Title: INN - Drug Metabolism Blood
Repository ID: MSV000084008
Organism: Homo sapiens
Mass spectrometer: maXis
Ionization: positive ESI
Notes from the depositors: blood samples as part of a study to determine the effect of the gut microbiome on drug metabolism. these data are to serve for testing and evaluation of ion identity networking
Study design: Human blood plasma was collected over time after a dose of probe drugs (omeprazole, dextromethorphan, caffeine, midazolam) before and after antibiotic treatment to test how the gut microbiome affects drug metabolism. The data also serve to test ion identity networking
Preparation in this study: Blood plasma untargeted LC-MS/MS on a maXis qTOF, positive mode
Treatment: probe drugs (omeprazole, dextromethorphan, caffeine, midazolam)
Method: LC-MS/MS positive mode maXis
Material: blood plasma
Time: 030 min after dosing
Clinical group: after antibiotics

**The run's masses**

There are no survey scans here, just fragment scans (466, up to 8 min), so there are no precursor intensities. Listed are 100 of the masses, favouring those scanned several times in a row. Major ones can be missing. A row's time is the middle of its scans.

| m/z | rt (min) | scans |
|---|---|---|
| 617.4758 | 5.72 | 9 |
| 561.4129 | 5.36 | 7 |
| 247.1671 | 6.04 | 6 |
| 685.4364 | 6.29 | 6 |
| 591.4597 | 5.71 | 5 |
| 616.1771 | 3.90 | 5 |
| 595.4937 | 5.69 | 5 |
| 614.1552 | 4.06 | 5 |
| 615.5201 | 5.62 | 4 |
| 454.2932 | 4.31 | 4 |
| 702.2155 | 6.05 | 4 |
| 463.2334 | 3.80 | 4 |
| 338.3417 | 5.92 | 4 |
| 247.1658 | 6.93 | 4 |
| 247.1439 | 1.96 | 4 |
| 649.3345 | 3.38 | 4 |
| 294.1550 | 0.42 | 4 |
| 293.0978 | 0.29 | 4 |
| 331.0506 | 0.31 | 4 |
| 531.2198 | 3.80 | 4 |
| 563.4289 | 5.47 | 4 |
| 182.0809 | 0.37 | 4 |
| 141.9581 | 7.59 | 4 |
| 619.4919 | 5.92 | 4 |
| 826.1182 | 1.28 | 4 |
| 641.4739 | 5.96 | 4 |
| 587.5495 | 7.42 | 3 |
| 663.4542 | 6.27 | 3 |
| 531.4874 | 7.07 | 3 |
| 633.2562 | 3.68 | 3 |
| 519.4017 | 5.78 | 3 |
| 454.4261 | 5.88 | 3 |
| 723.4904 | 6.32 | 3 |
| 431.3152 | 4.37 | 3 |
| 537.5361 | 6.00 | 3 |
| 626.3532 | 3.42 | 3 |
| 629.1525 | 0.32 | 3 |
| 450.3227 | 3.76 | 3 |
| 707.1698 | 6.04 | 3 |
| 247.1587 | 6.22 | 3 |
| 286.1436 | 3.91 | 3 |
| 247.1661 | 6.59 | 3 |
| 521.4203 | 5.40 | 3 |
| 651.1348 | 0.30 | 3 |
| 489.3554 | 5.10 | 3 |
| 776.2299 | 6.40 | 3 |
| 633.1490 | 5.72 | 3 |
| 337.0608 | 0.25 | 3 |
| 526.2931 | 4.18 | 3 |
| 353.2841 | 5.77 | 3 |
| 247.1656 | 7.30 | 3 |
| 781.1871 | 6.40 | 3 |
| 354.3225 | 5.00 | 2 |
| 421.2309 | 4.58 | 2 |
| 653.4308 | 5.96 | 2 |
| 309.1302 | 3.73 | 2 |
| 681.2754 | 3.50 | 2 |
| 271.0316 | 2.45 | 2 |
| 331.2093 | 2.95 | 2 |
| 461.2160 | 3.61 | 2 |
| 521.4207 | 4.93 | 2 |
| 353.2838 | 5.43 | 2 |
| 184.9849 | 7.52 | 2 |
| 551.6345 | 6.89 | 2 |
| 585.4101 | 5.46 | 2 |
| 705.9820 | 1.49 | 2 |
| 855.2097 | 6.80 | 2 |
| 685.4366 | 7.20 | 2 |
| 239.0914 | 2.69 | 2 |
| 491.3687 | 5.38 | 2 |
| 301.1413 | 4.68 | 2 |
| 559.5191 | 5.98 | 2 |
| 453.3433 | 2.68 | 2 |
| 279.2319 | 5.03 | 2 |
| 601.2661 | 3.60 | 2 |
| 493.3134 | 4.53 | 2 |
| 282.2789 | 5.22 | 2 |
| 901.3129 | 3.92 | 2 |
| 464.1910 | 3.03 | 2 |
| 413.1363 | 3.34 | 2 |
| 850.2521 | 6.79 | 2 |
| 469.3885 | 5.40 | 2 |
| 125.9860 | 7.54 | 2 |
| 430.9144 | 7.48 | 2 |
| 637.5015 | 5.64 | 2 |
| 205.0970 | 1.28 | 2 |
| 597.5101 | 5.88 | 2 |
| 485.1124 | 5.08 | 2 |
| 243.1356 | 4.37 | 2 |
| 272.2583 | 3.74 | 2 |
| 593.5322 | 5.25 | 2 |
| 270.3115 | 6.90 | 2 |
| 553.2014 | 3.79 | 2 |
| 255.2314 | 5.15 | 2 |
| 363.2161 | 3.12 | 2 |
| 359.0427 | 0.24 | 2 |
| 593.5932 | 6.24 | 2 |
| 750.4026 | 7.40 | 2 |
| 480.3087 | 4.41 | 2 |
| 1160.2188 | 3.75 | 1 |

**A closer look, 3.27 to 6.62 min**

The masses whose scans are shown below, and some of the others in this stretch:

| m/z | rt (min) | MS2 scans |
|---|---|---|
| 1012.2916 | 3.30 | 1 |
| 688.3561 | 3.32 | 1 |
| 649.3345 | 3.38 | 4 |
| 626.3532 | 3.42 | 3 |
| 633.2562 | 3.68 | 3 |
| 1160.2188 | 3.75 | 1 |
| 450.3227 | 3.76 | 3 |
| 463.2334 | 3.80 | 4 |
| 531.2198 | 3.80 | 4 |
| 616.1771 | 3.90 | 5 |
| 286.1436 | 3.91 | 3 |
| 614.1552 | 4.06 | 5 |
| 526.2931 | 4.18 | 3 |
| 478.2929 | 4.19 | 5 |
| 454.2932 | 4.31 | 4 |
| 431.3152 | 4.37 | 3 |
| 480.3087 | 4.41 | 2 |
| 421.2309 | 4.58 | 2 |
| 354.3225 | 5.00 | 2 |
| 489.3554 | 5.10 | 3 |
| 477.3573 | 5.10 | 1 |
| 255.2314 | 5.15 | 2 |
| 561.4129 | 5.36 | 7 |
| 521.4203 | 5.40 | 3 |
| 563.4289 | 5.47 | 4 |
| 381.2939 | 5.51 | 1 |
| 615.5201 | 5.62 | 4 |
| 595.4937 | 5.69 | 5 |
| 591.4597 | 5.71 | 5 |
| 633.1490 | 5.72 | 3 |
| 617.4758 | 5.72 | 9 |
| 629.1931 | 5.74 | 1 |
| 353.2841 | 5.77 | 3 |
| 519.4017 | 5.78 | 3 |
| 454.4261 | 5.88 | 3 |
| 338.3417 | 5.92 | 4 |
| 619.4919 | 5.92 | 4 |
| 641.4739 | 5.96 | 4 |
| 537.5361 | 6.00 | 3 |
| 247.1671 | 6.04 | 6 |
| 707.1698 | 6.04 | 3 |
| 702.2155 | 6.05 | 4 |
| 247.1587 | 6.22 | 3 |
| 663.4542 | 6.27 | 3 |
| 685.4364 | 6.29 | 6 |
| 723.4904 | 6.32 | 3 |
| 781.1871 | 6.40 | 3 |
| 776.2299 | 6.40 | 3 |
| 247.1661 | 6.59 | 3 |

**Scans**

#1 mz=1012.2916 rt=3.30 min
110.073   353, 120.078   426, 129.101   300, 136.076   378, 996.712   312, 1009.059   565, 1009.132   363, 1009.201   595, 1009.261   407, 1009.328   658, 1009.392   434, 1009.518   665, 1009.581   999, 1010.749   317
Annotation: Unknown.

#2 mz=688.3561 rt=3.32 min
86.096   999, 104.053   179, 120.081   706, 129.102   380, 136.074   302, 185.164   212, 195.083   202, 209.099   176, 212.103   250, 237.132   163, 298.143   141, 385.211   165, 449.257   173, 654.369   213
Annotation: Neutral losses: H2S to 654.369. Fragments with one fitting formula: 86.096 C5H12N+. Possible markers: 86.096 (leucine or isoleucine immonium).

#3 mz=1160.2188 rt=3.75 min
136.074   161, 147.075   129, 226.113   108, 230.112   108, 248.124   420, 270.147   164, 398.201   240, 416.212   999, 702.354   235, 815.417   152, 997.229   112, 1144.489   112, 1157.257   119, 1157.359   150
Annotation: Fragments with one fitting formula: 147.075 C5H11N2O3+.

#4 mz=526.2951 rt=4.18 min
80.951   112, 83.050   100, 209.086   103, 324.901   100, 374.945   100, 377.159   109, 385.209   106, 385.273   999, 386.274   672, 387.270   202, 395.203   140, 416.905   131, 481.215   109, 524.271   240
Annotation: LPE 22:6, C27H44NO7P, [M+H]+; lysophosphatidylethanolamine by its class-specific fragments.
Annotated peaks:
- 385.273: C25H37O3+
- 83.050: C5H7O+

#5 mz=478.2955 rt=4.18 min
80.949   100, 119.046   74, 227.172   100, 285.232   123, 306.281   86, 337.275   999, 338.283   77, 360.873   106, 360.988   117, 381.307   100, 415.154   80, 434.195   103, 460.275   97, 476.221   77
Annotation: Lipid: LPE 18:2 (C23H44NO7P, [M+H]+).
Annotated peaks:
- 338.283: C17H41NO3P+
- 337.275: C21H37O3+
- 306.281: C20H36NO+

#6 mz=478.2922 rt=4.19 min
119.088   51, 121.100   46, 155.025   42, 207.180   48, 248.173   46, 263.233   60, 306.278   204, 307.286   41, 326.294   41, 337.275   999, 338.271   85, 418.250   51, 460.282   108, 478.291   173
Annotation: Lipid: LPE 18:2 (C23H44NO7P, [M+H]+).
Annotated peaks:
- 478.291: C23H45NO7P+ (precursor)
- 460.282: C23H43NO6P+ loss of H2O
- 338.271: C20H36NO3+
- 337.275: C21H37O3+
- 306.278: C20H36NO+
- 121.100: C9H13+

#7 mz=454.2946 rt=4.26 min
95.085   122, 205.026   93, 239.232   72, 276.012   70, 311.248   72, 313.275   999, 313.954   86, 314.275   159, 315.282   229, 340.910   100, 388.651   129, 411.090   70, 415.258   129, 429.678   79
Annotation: LPE 16:0, C21H44NO7P, [M+H]+; lysophosphatidylethanolamine by its class-specific fragments.
Annotated peaks:
- 313.275: C19H37O3+
- 95.085: C7H11+

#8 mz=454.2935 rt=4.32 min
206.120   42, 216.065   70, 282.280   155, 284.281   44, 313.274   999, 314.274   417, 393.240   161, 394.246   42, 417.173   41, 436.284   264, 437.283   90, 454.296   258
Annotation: Level 3: LPE 16:0 | C21H44NO7P | [M+H]+.
Annotated peaks:
- 454.296: C21H45NO7P+ (precursor)
- 436.284: C21H43NO6P+ loss of H2O
- 393.240: C19H38O6P+ loss of C2H7NO
- 313.274: C19H37O3+
- 282.280: C18H36NO+
- 206.120: C12H16NO2+

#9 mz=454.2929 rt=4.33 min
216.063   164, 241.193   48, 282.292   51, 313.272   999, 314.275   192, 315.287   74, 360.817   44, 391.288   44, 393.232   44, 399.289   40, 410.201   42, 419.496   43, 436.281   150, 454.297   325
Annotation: Fragments are those of a lysophosphatidylethanolamine. Mass fits LPE 16:0, C21H44NO7P, as [M+H]+.
Annotated peaks:
- 454.297: C21H45NO7P+ (precursor)
- 436.281: C21H43NO6P+ loss of H2O
- 399.289: C19H44O6P+ loss of C2HNO
- 315.287: C19H39O3+
- 313.272: C19H37O3+
- 241.193: C18H25+

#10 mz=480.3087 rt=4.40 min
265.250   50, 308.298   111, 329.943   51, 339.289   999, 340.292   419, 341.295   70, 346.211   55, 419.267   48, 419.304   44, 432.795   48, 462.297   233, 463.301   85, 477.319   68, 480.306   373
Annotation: lysophosphatidylethanolamine; LPE 18:1; C23H46NO7P; [M+H]+. The chain is known only by its carbons and double bonds.
Annotated peaks:
- 480.306: C23H47NO7P+ (precursor)
- 462.297: C23H45NO6P+ loss of H2O
- 346.211: C17H33NO4P+
- 339.289: C21H39O3+
- 308.298: C20H38NO+
- 265.250: C18H33O+

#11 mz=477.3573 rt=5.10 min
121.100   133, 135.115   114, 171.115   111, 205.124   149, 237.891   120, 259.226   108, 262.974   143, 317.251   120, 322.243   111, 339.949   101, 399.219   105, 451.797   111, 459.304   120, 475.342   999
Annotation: Tentative formulas, best first: C29H49O5+ 0.85; C24H49N2O7+ 0.10. If C29H49O5+: assigned product ions: 317.251 C21H33O2+, 259.226 C15H31O3+, 205.124 C13H17O2+, 171.115 C13H15+, 135.115 C10H15+, 121.100 C9H13+.

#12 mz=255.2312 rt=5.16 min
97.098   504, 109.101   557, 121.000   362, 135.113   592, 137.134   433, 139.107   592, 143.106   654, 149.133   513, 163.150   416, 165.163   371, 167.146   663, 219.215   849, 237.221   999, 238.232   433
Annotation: The ion is C16H31O2+.
Annotated peaks:
- 237.221: C16H29O+ loss of H2O
- 165.163: C12H21+ loss of C4H10O2
- 143.106: C8H15O2+
- 137.134: C10H17+
- 109.101: C8H13+

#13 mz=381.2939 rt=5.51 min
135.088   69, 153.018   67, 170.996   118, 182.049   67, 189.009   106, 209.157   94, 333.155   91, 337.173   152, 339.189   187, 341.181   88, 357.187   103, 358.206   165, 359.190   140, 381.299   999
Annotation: Best ion formula, uncertain: C21H42NaO4+. Another ion of the same compound would help confirm this.

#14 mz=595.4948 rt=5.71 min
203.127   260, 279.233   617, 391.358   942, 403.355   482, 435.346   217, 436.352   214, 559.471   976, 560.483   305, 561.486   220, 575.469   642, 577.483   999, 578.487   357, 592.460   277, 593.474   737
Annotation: Best ion formula, uncertain: C36H67O6+.
Annotated peaks:
- 577.483: C36H65O5+ loss of H2O
- 559.471: C36H63O4+ loss of 2 H2O
- 435.346: C27H47O4+
- 403.355: C27H47O2+
- 391.358: C26H47O2+
- 279.233: C18H31O2+
- 203.127: C10H19O4+

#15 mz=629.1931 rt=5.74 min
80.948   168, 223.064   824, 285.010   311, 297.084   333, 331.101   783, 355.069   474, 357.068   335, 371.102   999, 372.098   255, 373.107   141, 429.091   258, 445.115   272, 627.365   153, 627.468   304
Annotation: Best ion formula, uncertain: C27H34NO16+. What was isolated is the M+1 isotope of that ion.

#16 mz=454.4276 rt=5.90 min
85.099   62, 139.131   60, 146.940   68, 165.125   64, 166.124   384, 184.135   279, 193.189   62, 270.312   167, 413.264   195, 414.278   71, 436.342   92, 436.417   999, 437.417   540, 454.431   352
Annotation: The ion is C28H56NO3+.
Annotated peaks:
- 436.417: C28H54NO2+ loss of H2O
- 270.312: C18H40N+
- 184.135: C10H18NO2+
- 166.124: C10H16NO+

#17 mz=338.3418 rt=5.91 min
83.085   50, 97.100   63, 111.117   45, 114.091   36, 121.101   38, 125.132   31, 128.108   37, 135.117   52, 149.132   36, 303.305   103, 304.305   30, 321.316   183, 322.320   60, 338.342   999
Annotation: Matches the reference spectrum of FA 22:1 amide: C22H43NO, ion [M+H]+.
Annotated peaks:
- 338.342: C22H44NO+ (precursor)
- 321.316: C22H41O+ loss of NH3
- 303.305: C22H39+ loss of H2O + NH3
- 149.132: C11H17+
- 135.117: C10H15+
- 128.108: C7H14NO+
- 125.132: C9H17+
- 121.101: C9H13+
- 114.091: C6H12NO+
- 111.117: C8H15+
- 97.100: C7H13+
- 83.085: C6H11+

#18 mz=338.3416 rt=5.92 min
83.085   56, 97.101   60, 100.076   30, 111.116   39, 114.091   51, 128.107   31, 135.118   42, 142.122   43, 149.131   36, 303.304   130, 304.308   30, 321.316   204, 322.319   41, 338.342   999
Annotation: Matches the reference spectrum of FA 22:1 amide: C22H43NO, ion [M+H]+.
Annotated peaks:
- 338.342: C22H44NO+ (precursor)
- 321.316: C22H41O+ loss of NH3
- 303.304: C22H39+ loss of H2O + NH3
- 149.131: C11H17+
- 142.122: C8H16NO+
- 135.118: C10H15+
- 128.107: C7H14NO+
- 114.091: C6H12NO+
- 111.116: C8H15+
- 100.076: C5H10NO+
- 97.101: C7H13+
- 83.085: C6H11+

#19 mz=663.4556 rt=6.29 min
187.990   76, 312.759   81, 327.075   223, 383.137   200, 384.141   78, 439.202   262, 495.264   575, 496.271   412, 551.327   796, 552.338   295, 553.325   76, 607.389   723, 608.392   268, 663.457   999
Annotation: Tentative: Tris(2,4-di-tert-butylphenyl)phosphate (C42H63O4P, [M+H]+), CC(C)(C)c1ccc(OP(=O)(Oc2ccc(C(C)(C)C)cc2C(C)(C)C)Oc2ccc(C(C)(C)C)cc2C(C)(C)C)c(C(C)(C)C)c1, or a close isomer.
Annotated peaks:
- 663.457: C42H64O4P+ (precursor)
- 607.389: C38H56O4P+ loss of C4H8
- 551.327: C34H48O4P+
- 495.264: C30H40O4P+
- 439.202: C26H32O4P+
- 383.137: C22H24O4P+
- 327.075: C18H16O4P+

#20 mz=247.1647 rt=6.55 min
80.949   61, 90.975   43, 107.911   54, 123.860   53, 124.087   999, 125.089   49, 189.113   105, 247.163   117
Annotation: The ion is C12H19N6+.
Annotated peaks:
- 189.113: C10H13N4+ loss of C2H6N2
- 124.087: C6H10N3+

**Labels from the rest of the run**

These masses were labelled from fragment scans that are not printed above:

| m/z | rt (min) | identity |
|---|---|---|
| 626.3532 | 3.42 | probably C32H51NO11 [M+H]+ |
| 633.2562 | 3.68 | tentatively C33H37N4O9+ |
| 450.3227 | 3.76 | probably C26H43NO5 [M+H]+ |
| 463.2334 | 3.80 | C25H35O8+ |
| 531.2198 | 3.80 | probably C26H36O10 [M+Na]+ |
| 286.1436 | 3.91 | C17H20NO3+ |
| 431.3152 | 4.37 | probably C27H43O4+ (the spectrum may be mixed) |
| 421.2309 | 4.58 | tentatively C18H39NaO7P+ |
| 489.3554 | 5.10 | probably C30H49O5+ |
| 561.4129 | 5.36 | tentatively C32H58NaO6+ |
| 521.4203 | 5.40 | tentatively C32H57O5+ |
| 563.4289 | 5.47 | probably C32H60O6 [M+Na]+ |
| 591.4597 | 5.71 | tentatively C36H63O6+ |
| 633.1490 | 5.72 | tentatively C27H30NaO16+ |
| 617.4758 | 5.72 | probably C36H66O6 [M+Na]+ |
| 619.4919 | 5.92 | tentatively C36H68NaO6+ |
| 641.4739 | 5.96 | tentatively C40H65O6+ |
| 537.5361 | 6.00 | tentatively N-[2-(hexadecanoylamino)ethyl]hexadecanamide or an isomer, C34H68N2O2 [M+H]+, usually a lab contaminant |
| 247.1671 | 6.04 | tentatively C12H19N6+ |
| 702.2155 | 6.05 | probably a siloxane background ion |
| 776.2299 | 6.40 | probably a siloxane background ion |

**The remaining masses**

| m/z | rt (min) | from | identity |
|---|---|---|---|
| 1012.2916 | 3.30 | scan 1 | unknown |
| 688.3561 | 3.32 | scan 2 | unknown |
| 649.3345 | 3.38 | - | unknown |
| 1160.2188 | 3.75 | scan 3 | unknown |
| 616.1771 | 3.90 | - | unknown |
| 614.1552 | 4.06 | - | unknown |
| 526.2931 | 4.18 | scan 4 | LPE 22:6, C27H44NO7P [M+H]+ |
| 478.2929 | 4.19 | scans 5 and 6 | LPE 18:2, C23H44NO7P [M+H]+ |
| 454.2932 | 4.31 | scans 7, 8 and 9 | LPE 16:0, C21H44NO7P [M+H]+ |
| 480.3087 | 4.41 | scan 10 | LPE 18:1, C23H46NO7P [M+H]+ |
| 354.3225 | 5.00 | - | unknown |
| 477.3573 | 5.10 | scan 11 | unknown |
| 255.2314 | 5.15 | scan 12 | C16H31O2+ |
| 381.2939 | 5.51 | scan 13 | tentatively C21H42NaO4+ |
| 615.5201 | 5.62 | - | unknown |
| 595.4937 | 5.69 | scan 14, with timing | probably [M+H]+ of the molecule that gives 617.4758 (C36H66O6) |
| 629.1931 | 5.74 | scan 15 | perhaps an isotope peak of C27H34NO16+ |
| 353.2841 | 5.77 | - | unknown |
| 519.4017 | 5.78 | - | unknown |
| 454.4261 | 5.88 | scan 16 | C28H56NO3+ |
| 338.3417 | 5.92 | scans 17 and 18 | putatively FA 22:1 amide, C22H43NO [M+H]+, usually a lab contaminant |
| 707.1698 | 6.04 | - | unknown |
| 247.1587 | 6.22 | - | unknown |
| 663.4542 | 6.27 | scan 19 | tentatively Tris(2,4-di-tert-butylphenyl)phosphate or an isomer, C42H63O4P [M+H]+, usually a lab contaminant |
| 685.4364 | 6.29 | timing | probably [M+Na]+ of the molecule that gives 663.4542 (tentatively Tris(2,4-di-tert-butylphenyl)phosphate or an isomer), usually a lab contaminant |
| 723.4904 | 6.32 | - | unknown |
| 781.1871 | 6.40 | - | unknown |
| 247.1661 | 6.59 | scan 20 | C12H19N6+ |

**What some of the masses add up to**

- At 5.72 min, 2 masses probably come from one molecule, C36H66O6: 617.4758 [M+Na]+ and 595.4937 [M+H]+.
- At 6.27 min, 2 masses probably come from one molecule, tentatively Tris(2,4-di-tert-butylphenyl)phosphate or an isomer (C42H63O4P), usually a lab contaminant: 663.4542 [M+H]+ and 685.4364 [M+Na]+.